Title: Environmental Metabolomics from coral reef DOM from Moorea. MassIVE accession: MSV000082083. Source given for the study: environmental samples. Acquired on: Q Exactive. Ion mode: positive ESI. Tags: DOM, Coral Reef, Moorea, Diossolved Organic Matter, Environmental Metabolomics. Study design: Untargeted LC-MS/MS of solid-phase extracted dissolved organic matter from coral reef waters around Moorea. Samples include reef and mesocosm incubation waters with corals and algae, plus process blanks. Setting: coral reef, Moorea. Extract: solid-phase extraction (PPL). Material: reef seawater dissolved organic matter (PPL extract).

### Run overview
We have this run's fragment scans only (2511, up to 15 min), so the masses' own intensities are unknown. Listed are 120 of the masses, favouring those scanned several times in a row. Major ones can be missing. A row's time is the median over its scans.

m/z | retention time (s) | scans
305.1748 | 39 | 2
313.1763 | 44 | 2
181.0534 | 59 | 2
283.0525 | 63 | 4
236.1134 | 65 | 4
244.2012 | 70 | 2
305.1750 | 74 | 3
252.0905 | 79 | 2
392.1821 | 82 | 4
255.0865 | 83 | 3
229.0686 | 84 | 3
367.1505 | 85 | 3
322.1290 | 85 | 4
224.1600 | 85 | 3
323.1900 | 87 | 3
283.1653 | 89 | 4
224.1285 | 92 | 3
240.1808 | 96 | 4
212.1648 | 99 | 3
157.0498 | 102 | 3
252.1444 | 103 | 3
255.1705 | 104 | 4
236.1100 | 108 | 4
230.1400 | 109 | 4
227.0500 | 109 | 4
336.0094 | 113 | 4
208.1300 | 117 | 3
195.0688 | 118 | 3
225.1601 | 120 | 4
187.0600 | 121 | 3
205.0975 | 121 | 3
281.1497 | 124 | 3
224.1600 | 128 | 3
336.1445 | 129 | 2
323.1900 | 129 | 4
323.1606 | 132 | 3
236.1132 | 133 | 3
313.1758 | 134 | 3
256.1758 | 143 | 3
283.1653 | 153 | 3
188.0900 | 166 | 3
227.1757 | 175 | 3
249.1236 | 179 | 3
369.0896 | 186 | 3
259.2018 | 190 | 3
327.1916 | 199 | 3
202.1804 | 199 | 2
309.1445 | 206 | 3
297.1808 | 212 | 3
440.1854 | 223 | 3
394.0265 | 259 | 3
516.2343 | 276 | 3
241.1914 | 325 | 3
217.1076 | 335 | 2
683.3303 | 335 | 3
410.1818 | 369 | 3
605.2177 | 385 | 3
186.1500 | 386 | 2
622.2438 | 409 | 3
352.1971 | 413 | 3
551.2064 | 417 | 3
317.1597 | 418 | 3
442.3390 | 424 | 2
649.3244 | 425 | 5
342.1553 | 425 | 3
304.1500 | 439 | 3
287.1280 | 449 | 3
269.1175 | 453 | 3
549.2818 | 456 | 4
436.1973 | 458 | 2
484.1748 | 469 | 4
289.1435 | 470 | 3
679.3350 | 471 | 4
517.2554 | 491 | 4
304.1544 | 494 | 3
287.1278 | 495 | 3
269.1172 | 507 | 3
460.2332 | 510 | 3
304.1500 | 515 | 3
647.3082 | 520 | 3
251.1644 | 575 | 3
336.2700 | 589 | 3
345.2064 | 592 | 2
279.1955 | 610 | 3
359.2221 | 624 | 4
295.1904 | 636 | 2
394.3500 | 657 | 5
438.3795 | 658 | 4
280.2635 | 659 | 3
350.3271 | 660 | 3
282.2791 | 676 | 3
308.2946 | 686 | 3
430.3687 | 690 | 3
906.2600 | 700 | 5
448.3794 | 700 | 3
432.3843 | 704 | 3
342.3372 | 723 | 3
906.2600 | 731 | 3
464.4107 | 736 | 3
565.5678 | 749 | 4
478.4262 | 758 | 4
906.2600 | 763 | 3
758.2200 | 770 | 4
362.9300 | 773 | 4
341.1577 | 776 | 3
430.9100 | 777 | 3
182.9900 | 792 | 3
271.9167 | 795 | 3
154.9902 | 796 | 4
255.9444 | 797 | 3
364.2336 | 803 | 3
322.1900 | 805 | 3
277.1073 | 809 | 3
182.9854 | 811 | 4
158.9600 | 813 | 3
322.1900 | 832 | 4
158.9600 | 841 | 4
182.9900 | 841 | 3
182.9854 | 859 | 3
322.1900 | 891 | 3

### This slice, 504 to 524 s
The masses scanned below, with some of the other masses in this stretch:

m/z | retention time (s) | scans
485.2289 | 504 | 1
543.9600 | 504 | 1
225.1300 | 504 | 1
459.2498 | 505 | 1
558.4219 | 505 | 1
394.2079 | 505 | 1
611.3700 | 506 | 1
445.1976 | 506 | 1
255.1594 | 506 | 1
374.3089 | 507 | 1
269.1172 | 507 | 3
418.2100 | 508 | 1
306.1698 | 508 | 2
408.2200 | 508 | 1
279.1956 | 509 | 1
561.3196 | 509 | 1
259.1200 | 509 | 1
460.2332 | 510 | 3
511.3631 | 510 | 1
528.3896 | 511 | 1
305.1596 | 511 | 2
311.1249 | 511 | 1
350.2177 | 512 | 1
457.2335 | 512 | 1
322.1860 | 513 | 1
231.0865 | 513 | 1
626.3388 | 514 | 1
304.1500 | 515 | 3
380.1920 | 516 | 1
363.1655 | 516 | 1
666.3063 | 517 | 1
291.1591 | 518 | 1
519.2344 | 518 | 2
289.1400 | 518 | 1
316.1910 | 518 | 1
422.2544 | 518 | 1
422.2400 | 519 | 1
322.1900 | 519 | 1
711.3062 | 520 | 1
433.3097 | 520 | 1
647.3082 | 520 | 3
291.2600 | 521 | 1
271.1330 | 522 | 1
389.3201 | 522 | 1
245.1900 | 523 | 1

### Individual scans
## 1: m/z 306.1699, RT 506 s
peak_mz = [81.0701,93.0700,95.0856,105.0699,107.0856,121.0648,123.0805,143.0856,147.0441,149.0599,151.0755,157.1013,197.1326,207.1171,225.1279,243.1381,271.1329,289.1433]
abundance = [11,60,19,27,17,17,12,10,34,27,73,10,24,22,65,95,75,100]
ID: Ion C17H24NO4+, likely [M+NH4]+ of C17H20O4; structure open.
Assigned peaks: 289.1433 C17H21O4+ (NH3 lost) | 271.1329 C17H19O3+ (H2O + NH3 lost) | 243.1381 C16H19O2+ (CH5NO2 lost) | 225.1279 C16H17O+ | 207.1171 C16H15+ | 197.1326 C15H17+ (C2H7NO4 lost) | 157.1013 C12H13+ (C5H11NO4 lost) | 151.0755 C9H11O2+ (C8H13NO2 lost) | 149.0599 C9H9O2+ (C8H15NO2 lost) | 147.0441 C9H7O2+ (C8H17NO2 lost) | 143.0856 C11H11+ (C6H13NO4 lost) | 123.0805 C8H11O+ (C9H13NO3 lost) | 121.0648 C8H9O+ (C9H15NO3 lost) | 107.0856 C8H11+ (C9H13NO4 lost) | 105.0699 C8H9+ | 95.0856 C7H11+ | 93.0700 C7H9+ | 81.0701 C6H9+

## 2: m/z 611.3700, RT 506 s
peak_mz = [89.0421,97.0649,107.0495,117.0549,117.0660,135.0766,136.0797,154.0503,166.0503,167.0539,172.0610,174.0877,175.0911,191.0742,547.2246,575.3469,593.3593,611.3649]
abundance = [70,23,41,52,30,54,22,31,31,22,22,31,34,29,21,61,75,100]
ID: Losses from the precursor: H2O to 593.3593. By mass alone: 174.0877 C6H12N3O3+, 154.0503 C7H8NO3+, 117.0660 C4H9N2O2+, 117.0549 C5H9O3+, 107.0495 C7H7O+, 97.0649 C6H9O+.

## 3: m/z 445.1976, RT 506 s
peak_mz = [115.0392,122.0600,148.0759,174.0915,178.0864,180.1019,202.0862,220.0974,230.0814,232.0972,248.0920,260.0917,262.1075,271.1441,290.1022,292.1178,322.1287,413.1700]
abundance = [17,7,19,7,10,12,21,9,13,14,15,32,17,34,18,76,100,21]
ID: Ion C23H29N2O7+, likely [M+H]+ of C23H28N2O7; structure open.
Assigned peaks: 413.1700 C22H25N2O6+ (CH4O lost) | 322.1287 C16H20NO6+ (C7H9NO lost) | 292.1178 C15H18NO5+ (C8H11NO2 lost) | 290.1022 C15H16NO5+ (C8H13NO2 lost) | 271.1441 C16H19N2O2+ (C7H10O5 lost) | 262.1075 C14H16NO4+ (C9H13NO3 lost) | 260.0917 C14H14NO4+ (C9H15NO3 lost) | 248.0920 C13H14NO4+ (C10H15NO3 lost) | 232.0972 C13H14NO3+ | 230.0814 C13H12NO3+ | 220.0974 C12H14NO3+ | 202.0862 C12H12NO2+ | 180.1019 C10H14NO2+ | 178.0864 C10H12NO2+ | 174.0915 C11H12NO+ | 148.0759 C9H10NO+ | 122.0600 C7H8NO+ | 115.0392 C5H7O3+

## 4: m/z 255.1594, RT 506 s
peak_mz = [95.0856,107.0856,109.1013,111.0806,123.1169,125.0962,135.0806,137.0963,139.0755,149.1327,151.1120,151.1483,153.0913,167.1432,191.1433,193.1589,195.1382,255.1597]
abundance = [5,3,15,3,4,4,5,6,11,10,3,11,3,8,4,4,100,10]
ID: Ion formula C14H23O4+; adduct and structure open.
Assigned peaks: 255.1597 C14H23O4+ precursor | 195.1382 C12H19O2+ (C2H4O2 lost) | 191.1433 C13H19O+ (CH2O2 + H2O lost) | 167.1432 C11H19O+ (C3H4O3 lost) | 151.1483 C11H19+ (C3H4O4 lost) | 149.1327 C11H17+ (C3H6O4 lost) | 139.0755 C8H11O2+ (C6H12O2 lost) | 137.0963 C9H13O+ (C5H10O3 lost) | 135.0806 C9H11O+ (C5H12O3 lost) | 109.1013 C8H13+ (C6H10O4 lost) | 95.0856 C7H11+ (C7H12O4 lost)

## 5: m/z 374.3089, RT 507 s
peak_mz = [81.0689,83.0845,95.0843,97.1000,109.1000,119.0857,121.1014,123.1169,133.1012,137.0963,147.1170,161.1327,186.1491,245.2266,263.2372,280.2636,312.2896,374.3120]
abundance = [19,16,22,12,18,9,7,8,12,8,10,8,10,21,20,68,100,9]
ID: By mass alone: 161.1327 C12H17+, 147.1170 C11H15+, 137.0963 C9H13O+, 133.1012 C10H13+, 123.1169 C9H15+, 121.1014 C9H13+, 119.0857 C9H11+.

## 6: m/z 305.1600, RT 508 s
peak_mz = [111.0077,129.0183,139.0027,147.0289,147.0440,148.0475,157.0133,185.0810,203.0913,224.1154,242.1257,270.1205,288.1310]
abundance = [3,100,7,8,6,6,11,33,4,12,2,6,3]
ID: [M+H]+ of C14H24O7; a weak lead is 5-butoxy-3-butoxycarbonyl-3-hydroxy-5-oxopentanoic acid, CCCCOC(=O)CC(O)(CC(=O)O)C(=O)OCCCC or something close to it.
Assigned peaks: 185.0810 C9H13O4+ (C5H12O3 lost) | 157.0133 C6H5O5+ | 147.0440 C9H7O2+ | 147.0289 C5H7O5+ (C9H18O2 lost) | 129.0183 C5H5O4+ (C9H20O3 lost)
Structure candidates for C14H24O7 [M+H]+, most likely first: 5-butoxy-3-butoxycarbonyl-3-hydroxy-5-oxopentanoic acid, CCCCOC(=O)CC(O)(CC(=O)O)C(=O)OCCCC, p=0.19 | 1,3-Dibutyl citrate, CCCCOC(=O)CC(O)(CC(=O)OCCCC)C(=O)O, p=0.19 | CCCCOC(=O)CC(O)(CC(=O)OCC)C(=O)OCC, p=0.03 | none of these, p=0.59

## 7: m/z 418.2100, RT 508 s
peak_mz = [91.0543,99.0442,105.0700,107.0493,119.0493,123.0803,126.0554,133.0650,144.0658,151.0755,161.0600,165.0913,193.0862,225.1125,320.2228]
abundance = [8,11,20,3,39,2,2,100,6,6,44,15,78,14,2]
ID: By mass alone: 144.0658 C6H10NO3+, 105.0700 C8H9+, 99.0442 C5H7O2+, 91.0543 C7H7+.

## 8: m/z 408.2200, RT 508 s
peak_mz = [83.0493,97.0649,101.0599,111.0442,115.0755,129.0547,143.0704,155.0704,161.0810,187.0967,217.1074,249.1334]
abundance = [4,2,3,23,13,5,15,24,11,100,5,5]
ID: By mass alone: 161.0810 C7H13O4+, 155.0704 C8H11O3+, 143.0704 C7H11O3+, 129.0547 C6H9O3+, 115.0755 C6H11O2+, 111.0442 C6H7O2+. Tentative formulas, best first: C22H34NO4S+, score 0.46.

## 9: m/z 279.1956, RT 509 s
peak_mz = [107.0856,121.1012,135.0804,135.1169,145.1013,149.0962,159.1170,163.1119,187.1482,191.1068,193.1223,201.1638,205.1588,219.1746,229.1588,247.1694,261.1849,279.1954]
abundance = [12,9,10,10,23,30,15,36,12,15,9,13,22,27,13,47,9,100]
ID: Ion formula C17H27O3+; adduct and structure open.
Assigned peaks: 279.1954 C17H27O3+ precursor | 261.1849 C17H25O2+ (H2O lost) | 247.1694 C16H23O2+ (CH4O lost) | 229.1588 C16H21O+ | 219.1746 C15H23O+ (C2H4O2 lost) | 205.1588 C14H21O+ (C3H6O2 lost) | 201.1638 C15H21+ (C2H6O3 lost) | 193.1223 C12H17O2+ (C5H10O lost) | 191.1068 C12H15O2+ (C5H12O lost) | 187.1482 C14H19+ (C3H8O3 lost) | 163.1119 C11H15O+ (C6H12O2 lost) | 159.1170 C12H15+ (C5H12O3 lost) | 149.0962 C10H13O+ (C7H14O2 lost) | 145.1013 C11H13+ (C6H14O3 lost) | 135.1169 C10H15+ (C7H12O3 lost) | 135.0804 C9H11O+ (C8H16O2 lost) | 121.1012 C9H13+ (C8H14O3 lost) | 107.0856 C8H11+ (C9H16O3 lost)

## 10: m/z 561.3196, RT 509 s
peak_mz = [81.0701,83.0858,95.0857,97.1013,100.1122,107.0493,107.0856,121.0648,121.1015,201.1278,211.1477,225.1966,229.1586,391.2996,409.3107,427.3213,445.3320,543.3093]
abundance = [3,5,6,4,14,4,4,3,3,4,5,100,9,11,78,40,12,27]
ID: Losses from the precursor: H2O to 543.3093. By mass alone: 100.1122 C6H14N+, 95.0857 C7H11+. Tentative formulas, best first: C30H45N2O8+, score 0.22.

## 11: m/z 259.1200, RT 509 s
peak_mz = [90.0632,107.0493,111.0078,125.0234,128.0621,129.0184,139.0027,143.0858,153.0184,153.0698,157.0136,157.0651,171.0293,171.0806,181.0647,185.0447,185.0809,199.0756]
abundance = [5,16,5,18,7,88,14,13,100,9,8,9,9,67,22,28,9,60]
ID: By mass alone: 171.0293 C7H7O5+, 157.0136 C6H5O5+, 143.0858 C11H11+, 107.0493 C7H7O+.

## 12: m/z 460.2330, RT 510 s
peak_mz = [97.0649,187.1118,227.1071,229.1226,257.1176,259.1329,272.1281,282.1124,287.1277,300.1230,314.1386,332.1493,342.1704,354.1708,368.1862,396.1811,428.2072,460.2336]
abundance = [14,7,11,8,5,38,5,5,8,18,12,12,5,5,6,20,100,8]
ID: Ion C25H34NO7+, likely [M+H]+ of C25H33NO7; structure open.
Assigned peaks: 460.2336 C25H34NO7+ precursor | 428.2072 C24H30NO6+ (CH4O lost) | 396.1811 C23H26NO5+ | 368.1862 C22H26NO4+ (C3H8O3 lost) | 354.1708 C21H24NO4+ (C4H10O3 lost) | 342.1704 C20H24NO4+ (C5H10O3 lost) | 332.1493 C18H22NO5+ (C7H12O2 lost) | 314.1386 C18H20NO4+ (C7H14O3 lost) | 300.1230 C17H18NO4+ (C8H16O3 lost) | 287.1277 C17H19O4+ (C8H15NO3 lost) | 282.1124 C17H16NO3+ (C8H18O4 lost) | 272.1281 C16H18NO3+ (C9H16O4 lost) | 259.1329 C16H19O3+ | 257.1176 C16H17O3+ | 229.1226 C15H17O2+ | 227.1071 C15H15O2+ | 187.1118 C13H15O+ | 97.0649 C6H9O+

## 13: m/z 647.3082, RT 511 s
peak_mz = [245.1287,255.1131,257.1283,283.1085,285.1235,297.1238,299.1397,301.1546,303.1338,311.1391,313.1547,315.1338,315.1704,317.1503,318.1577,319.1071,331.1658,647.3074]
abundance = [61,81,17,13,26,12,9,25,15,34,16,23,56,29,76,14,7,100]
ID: Ion C35H43N4O8+, likely [M+H]+ of C35H42N4O8; structure open.
Assigned peaks: 647.3074 C35H43N4O8+ precursor | 331.1658 C18H23N2O4+ | 319.1071 C19H15N2O3+ | 318.1577 C17H22N2O4+• | 317.1503 C17H21N2O4+ | 315.1704 C18H23N2O3+ | 315.1338 C17H19N2O4+ | 313.1547 C18H21N2O3+ | 311.1391 C18H19N2O3+ | 303.1338 C16H19N2O4+ | 301.1546 C17H21N2O3+ | 299.1397 C17H19N2O3+ | 297.1238 C17H17N2O3+ | 285.1235 C16H17N2O3+ | 283.1085 C16H15N2O3+ | 257.1283 C15H17N2O2+ | 255.1131 C15H15N2O2+ | 245.1287 C14H17N2O2+

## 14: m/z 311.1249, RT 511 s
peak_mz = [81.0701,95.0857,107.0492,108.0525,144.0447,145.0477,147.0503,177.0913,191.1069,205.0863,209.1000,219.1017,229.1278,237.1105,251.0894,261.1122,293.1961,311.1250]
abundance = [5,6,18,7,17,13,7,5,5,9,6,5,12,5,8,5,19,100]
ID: Tentative composition C17H20NaO4+. This ion alone may not settle the call.
Assigned peaks: 311.1250 C17H20NaO4+ precursor | 261.1122 C15H17O4+ (C2H3Na lost) | 219.1017 C13H15O3+ (C4H5NaO lost) | 205.0863 C12H13O3+ (C5H7NaO lost) | 191.1069 C12H15O2+ (C5H5NaO2 lost) | 177.0913 C11H13O2+ (C6H7NaO2 lost) | 145.0477 C4H10NaO4+ (C13H10 lost) | 107.0492 C7H7O+ | 95.0857 C7H11+ | 81.0701 C6H9+

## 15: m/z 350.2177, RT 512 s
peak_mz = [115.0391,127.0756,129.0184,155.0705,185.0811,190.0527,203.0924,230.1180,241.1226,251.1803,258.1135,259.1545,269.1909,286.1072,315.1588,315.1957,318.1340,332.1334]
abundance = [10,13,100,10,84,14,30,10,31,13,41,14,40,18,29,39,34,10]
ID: Losses from the precursor: C3H9NO2 to 259.1545. By mass alone: 129.0184 C5H5O4+, 127.0756 C7H11O2+, 115.0391 C5H7O3+.

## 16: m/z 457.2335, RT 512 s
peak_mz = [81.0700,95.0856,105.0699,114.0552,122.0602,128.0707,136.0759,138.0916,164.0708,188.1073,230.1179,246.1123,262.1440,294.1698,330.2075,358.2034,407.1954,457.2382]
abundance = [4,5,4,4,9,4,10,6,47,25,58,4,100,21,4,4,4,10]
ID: Ion C25H33N2O6+, likely [M+H]+ of C25H32N2O6; structure open.
Assigned peaks: 457.2382 C25H33N2O6+ precursor | 330.2075 C20H28NO3+ (C5H5NO3 lost) | 294.1698 C16H24NO4+ (C9H9NO2 lost) | 262.1440 C15H20NO3+ (C10H13NO3 lost) | 246.1123 C14H16NO3+ | 230.1179 C14H16NO2+ | 188.1073 C12H14NO+ | 164.0708 C9H10NO2+ | 138.0916 C8H12NO+ | 136.0759 C8H10NO+ | 122.0602 C7H8NO+ | 114.0552 C5H8NO2+ | 95.0856 C7H11+

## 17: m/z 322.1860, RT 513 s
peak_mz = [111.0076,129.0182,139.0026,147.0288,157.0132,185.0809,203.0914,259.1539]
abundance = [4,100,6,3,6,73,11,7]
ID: Elutes with scan 6, and the two masses fit one molecule, C14H24O7, as [M+H]+ there and [M+NH4]+ here. Going by this scan only: [M+NH4]+ of C14H24O7; a weak lead is 1,3-Dibutyl citrate, CCCCOC(=O)CC(O)(CC(=O)OCCCC)C(=O)O or something close to it.
Assigned peaks: 259.1539 C13H23O5+ (CH5NO2 lost) | 203.0914 C9H15O5+ (C5H13NO2 lost) | 157.0132 C6H5O5+ | 129.0182 C5H5O4+ | 111.0076 C5H3O3+
Structure candidates for C14H24O7 [M+NH4]+, most likely first: 1,3-Dibutyl citrate, CCCCOC(=O)CC(O)(CC(=O)OCCCC)C(=O)O, p=0.28 | 5-butoxy-3-butoxycarbonyl-3-hydroxy-5-oxopentanoic acid, CCCCOC(=O)CC(O)(CC(=O)O)C(=O)OCCCC, p=0.09 | none of these, p=0.63

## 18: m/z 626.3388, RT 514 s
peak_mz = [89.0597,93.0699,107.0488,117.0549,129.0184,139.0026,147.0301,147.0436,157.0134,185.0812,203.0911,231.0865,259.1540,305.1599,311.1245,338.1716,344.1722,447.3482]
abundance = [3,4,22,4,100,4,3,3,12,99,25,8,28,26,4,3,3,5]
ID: Elutes with scan 6, and the two masses fit one molecule, C14H24O7, as [M+H]+ there and [2M+NH4]+ here. Without that clue: By mass alone: 157.0134 C6H5O5+, 129.0184 C5H5O4+.

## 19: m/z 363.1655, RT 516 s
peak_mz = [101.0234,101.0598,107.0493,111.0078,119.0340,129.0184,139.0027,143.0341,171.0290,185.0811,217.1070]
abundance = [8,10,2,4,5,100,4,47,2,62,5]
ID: Tentative composition C16H27O9+.
Assigned peaks: 217.1070 C10H17O5+ (C6H10O4 lost) | 185.0811 C9H13O4+ (C7H14O5 lost) | 143.0341 C6H7O4+ | 129.0184 C5H5O4+ | 119.0340 C4H7O4+ | 101.0598 C5H9O2+ | 101.0234 C4H5O3+

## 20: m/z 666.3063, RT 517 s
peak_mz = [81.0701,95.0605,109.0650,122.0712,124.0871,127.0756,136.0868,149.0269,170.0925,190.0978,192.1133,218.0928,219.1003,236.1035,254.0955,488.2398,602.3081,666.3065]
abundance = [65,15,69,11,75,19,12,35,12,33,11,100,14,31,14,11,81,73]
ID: By mass alone: 170.0925 C7H12N3O2+, 136.0868 C7H10N3+, 127.0756 C7H11O2+, 124.0871 C6H10N3+, 122.0712 C6H8N3+, 109.0650 C7H9O+, 95.0605 C5H7N2+, 81.0701 C6H9+. Tentative formulas, best first: C32H48N3O10S+, score 0.14.

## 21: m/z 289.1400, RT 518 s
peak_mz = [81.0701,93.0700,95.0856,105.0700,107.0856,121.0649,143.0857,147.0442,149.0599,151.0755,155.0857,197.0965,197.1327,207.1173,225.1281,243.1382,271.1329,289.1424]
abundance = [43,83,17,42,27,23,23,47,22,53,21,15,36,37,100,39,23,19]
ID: By mass alone: 121.0649 C8H9O+, 107.0856 C8H11+, 105.0700 C8H9+, 95.0856 C7H11+, 93.0700 C7H9+, 81.0701 C6H9+.

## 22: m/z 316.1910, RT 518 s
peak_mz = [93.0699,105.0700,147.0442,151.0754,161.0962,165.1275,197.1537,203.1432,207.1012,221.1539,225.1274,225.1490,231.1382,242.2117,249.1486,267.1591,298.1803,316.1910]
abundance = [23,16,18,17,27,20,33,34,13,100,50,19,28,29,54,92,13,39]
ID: Tentative composition C19H26NO3+.
Assigned peaks: 316.1910 C19H26NO3+ precursor | 298.1803 C19H24NO2+ (H2O lost) | 249.1486 C15H21O3+ (C4H5N lost) | 231.1382 C15H19O2+ (C4H7NO lost) | 225.1490 C13H21O3+ (C6H5N lost) | 225.1274 C16H17O+ (C3H9NO2 lost) | 221.1539 C14H21O2+ (C5H5NO lost) | 207.1012 C12H15O3+ (C7H11N lost) | 203.1432 C14H19O+ (C5H7NO2 lost) | 197.1537 C12H21O2+ (C7H5NO lost) | 165.1275 C11H17O+ (C8H9NO2 lost) | 161.0962 C11H13O+ (C8H13NO2 lost) | 151.0754 C9H11O2+ (C10H15NO lost) | 147.0442 C9H7O2+ (C10H19NO lost) | 105.0700 C8H9+ | 93.0699 C7H9+

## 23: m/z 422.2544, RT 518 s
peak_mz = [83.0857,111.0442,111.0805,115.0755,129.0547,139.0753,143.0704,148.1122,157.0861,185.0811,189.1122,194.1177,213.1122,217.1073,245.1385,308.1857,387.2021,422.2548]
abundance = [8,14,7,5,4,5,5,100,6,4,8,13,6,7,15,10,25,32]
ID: Tentative formulas, best first: C23H36NO6+, score 0.85. If C23H36NO6+: assigned ions: 308.1857 C17H26NO4+, 245.1385 C12H21O5+, 217.1073 C10H17O5+, 213.1122 C11H17O4+, 194.1177 C11H16NO2+, 189.1122 C9H17O4+, 185.0811 C9H13O4+, 157.0861 C8H13O3+, 143.0704 C7H11O3+, 139.0753 C8H11O2+, 129.0547 C6H9O3+, 115.0755 C6H11O2+, 111.0805 C7H11O+, 111.0442 C6H7O2+, 83.0857 C6H11+.

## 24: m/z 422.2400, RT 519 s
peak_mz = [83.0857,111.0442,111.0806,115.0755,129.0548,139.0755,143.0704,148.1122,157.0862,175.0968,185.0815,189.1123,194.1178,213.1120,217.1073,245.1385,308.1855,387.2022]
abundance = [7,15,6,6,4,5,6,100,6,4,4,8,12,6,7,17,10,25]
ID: Ion formula C19H36NO9+; adduct and structure open.
Assigned peaks: 387.2022 C19H31O8+ (H2O + NH3 lost) | 308.1855 C17H26NO4+ | 245.1385 C12H21O5+ (C7H15NO4 lost) | 217.1073 C10H17O5+ | 213.1120 C11H17O4+ | 194.1178 C11H16NO2+ | 189.1123 C9H17O4+ | 157.0862 C8H13O3+ | 143.0704 C7H11O3+ | 139.0755 C8H11O2+ | 115.0755 C6H11O2+ | 111.0806 C7H11O+ | 111.0442 C6H7O2+ | 83.0857 C6H11+

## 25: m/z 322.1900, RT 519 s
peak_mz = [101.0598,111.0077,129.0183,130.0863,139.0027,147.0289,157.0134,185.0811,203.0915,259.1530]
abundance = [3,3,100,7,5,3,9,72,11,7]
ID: By mass alone: 130.0863 C6H12NO2+.

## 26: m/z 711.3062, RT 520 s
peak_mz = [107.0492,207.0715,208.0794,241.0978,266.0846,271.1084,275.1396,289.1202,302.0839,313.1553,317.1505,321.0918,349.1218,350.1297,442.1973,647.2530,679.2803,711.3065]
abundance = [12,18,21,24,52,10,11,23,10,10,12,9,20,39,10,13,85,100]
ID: Losses from the precursor: CH4O to 679.2803. By mass alone: 107.0492 C7H7O+.

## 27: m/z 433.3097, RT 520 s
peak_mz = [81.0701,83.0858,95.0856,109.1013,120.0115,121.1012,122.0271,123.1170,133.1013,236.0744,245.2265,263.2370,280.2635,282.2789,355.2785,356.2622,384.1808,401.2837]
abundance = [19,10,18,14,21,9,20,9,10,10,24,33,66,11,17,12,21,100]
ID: Losses from the precursor: CH4O to 401.2837. By mass alone: 133.1013 C10H13+, 123.1170 C9H15+, 121.1012 C9H13+, 109.1013 C8H13+, 95.0856 C7H11+, 83.0858 C6H11+, 81.0701 C6H9+. Tentative formulas, best first: C22H45N2O4S+, score 0.13.

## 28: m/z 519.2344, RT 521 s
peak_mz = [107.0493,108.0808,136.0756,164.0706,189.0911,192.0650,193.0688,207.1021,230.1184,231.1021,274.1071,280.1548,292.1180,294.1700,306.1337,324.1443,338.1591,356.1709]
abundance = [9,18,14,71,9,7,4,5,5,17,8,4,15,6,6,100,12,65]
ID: By mass alone: 136.0756 C8H10NO+, 108.0808 C7H10N+, 107.0493 C7H7O+. Tentative formulas, best first: C26H35N2O9+, score 0.45.

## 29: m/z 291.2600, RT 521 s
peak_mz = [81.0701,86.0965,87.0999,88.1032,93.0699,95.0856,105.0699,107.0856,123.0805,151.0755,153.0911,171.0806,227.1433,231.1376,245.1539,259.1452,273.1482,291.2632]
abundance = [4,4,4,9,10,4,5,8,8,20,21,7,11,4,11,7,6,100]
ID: By mass alone: 86.0965 C5H12N+, 81.0701 C6H9+. Possible markers: 86.0965 (leucine or isoleucine immonium).

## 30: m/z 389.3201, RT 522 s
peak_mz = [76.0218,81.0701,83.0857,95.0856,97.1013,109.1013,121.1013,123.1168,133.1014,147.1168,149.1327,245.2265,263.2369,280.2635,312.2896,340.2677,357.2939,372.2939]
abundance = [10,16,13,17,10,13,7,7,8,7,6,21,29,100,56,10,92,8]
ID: Losses from the precursor: CH4O to 357.2939. By mass alone: 149.1327 C11H17+, 147.1168 C11H15+, 133.1014 C10H13+, 123.1168 C9H15+, 121.1013 C9H13+, 109.1013 C8H13+, 97.1013 C7H13+, 95.0856 C7H11+, 83.0857 C6H11+, 81.0701 C6H9+. Tentative formulas, best first: C21H45N2O2S+, score 0.32.

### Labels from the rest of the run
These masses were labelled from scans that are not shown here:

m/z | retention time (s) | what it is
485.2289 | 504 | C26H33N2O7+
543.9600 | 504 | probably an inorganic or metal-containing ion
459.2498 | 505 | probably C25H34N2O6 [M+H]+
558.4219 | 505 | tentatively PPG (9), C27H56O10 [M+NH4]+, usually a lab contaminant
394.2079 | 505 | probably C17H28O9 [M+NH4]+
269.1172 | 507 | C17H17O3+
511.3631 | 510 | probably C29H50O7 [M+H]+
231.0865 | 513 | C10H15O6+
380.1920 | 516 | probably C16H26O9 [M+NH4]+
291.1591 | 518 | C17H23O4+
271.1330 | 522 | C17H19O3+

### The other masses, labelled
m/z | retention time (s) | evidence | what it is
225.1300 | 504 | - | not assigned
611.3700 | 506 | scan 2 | not assigned
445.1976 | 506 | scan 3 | probably C23H28N2O7 [M+H]+
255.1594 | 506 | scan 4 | C14H23O4+
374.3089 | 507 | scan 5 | not assigned
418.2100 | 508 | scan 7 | not assigned
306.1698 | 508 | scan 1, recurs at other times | probably C17H20O4 [M+NH4]+ (perhaps background, or a peak's tail)
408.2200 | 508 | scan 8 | not assigned
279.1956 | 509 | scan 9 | C17H27O3+
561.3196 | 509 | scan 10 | not assigned
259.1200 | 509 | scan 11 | not assigned
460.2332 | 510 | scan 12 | probably C25H33NO7 [M+H]+
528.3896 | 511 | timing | probably [M+NH4]+ of the molecule that gives 511.3631 (C29H50O7)
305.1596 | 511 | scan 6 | tentatively 5-butoxy-3-butoxycarbonyl-3-hydroxy-5-oxopentanoic acid or an isomer, C14H24O7 [M+H]+
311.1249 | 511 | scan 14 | tentatively C17H20NaO4+
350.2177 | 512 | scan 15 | not assigned
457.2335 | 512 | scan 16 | probably C25H32N2O6 [M+H]+
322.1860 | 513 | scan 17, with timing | tentatively 1,3-Dibutyl citrate or an isomer, C14H24O7 [M+NH4]+, usually a lab contaminant, though it may just be [M+NH4]+ of the molecule that gives 305.1596 (C14H24O7)
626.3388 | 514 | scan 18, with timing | probably [2M+NH4]+ of the molecule that gives 305.1596 (C14H24O7)
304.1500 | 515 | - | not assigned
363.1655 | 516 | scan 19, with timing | probably [M+H]+ of the molecule that gives 380.1920 (C16H26O9)
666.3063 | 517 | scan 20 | not assigned
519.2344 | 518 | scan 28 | not assigned
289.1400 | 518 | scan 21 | not assigned
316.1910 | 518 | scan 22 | tentatively C19H26NO3+
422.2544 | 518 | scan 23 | not assigned
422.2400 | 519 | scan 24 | C19H36NO9+
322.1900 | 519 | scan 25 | not assigned
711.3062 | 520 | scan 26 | not assigned
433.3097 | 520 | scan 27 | not assigned
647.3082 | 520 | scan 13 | probably C35H42N4O8 [M+H]+
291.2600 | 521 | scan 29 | not assigned
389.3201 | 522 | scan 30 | not assigned
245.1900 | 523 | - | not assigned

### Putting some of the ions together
- At 510 s, 2 masses probably come from one molecule, C29H50O7: 511.3631 [M+H]+ and 528.3896 [M+NH4]+.
- At 511 s, 2 masses probably come from one molecule, tentatively 5-butoxy-3-butoxycarbonyl-3-hydroxy-5-oxopentanoic acid or an isomer (C14H24O7): 305.1596 [M+H]+ and 626.3388 [2M+NH4]+.
- At 516 s, 2 masses probably come from one molecule, C16H26O9: 380.1920 [M+NH4]+ and 363.1655 [M+H]+.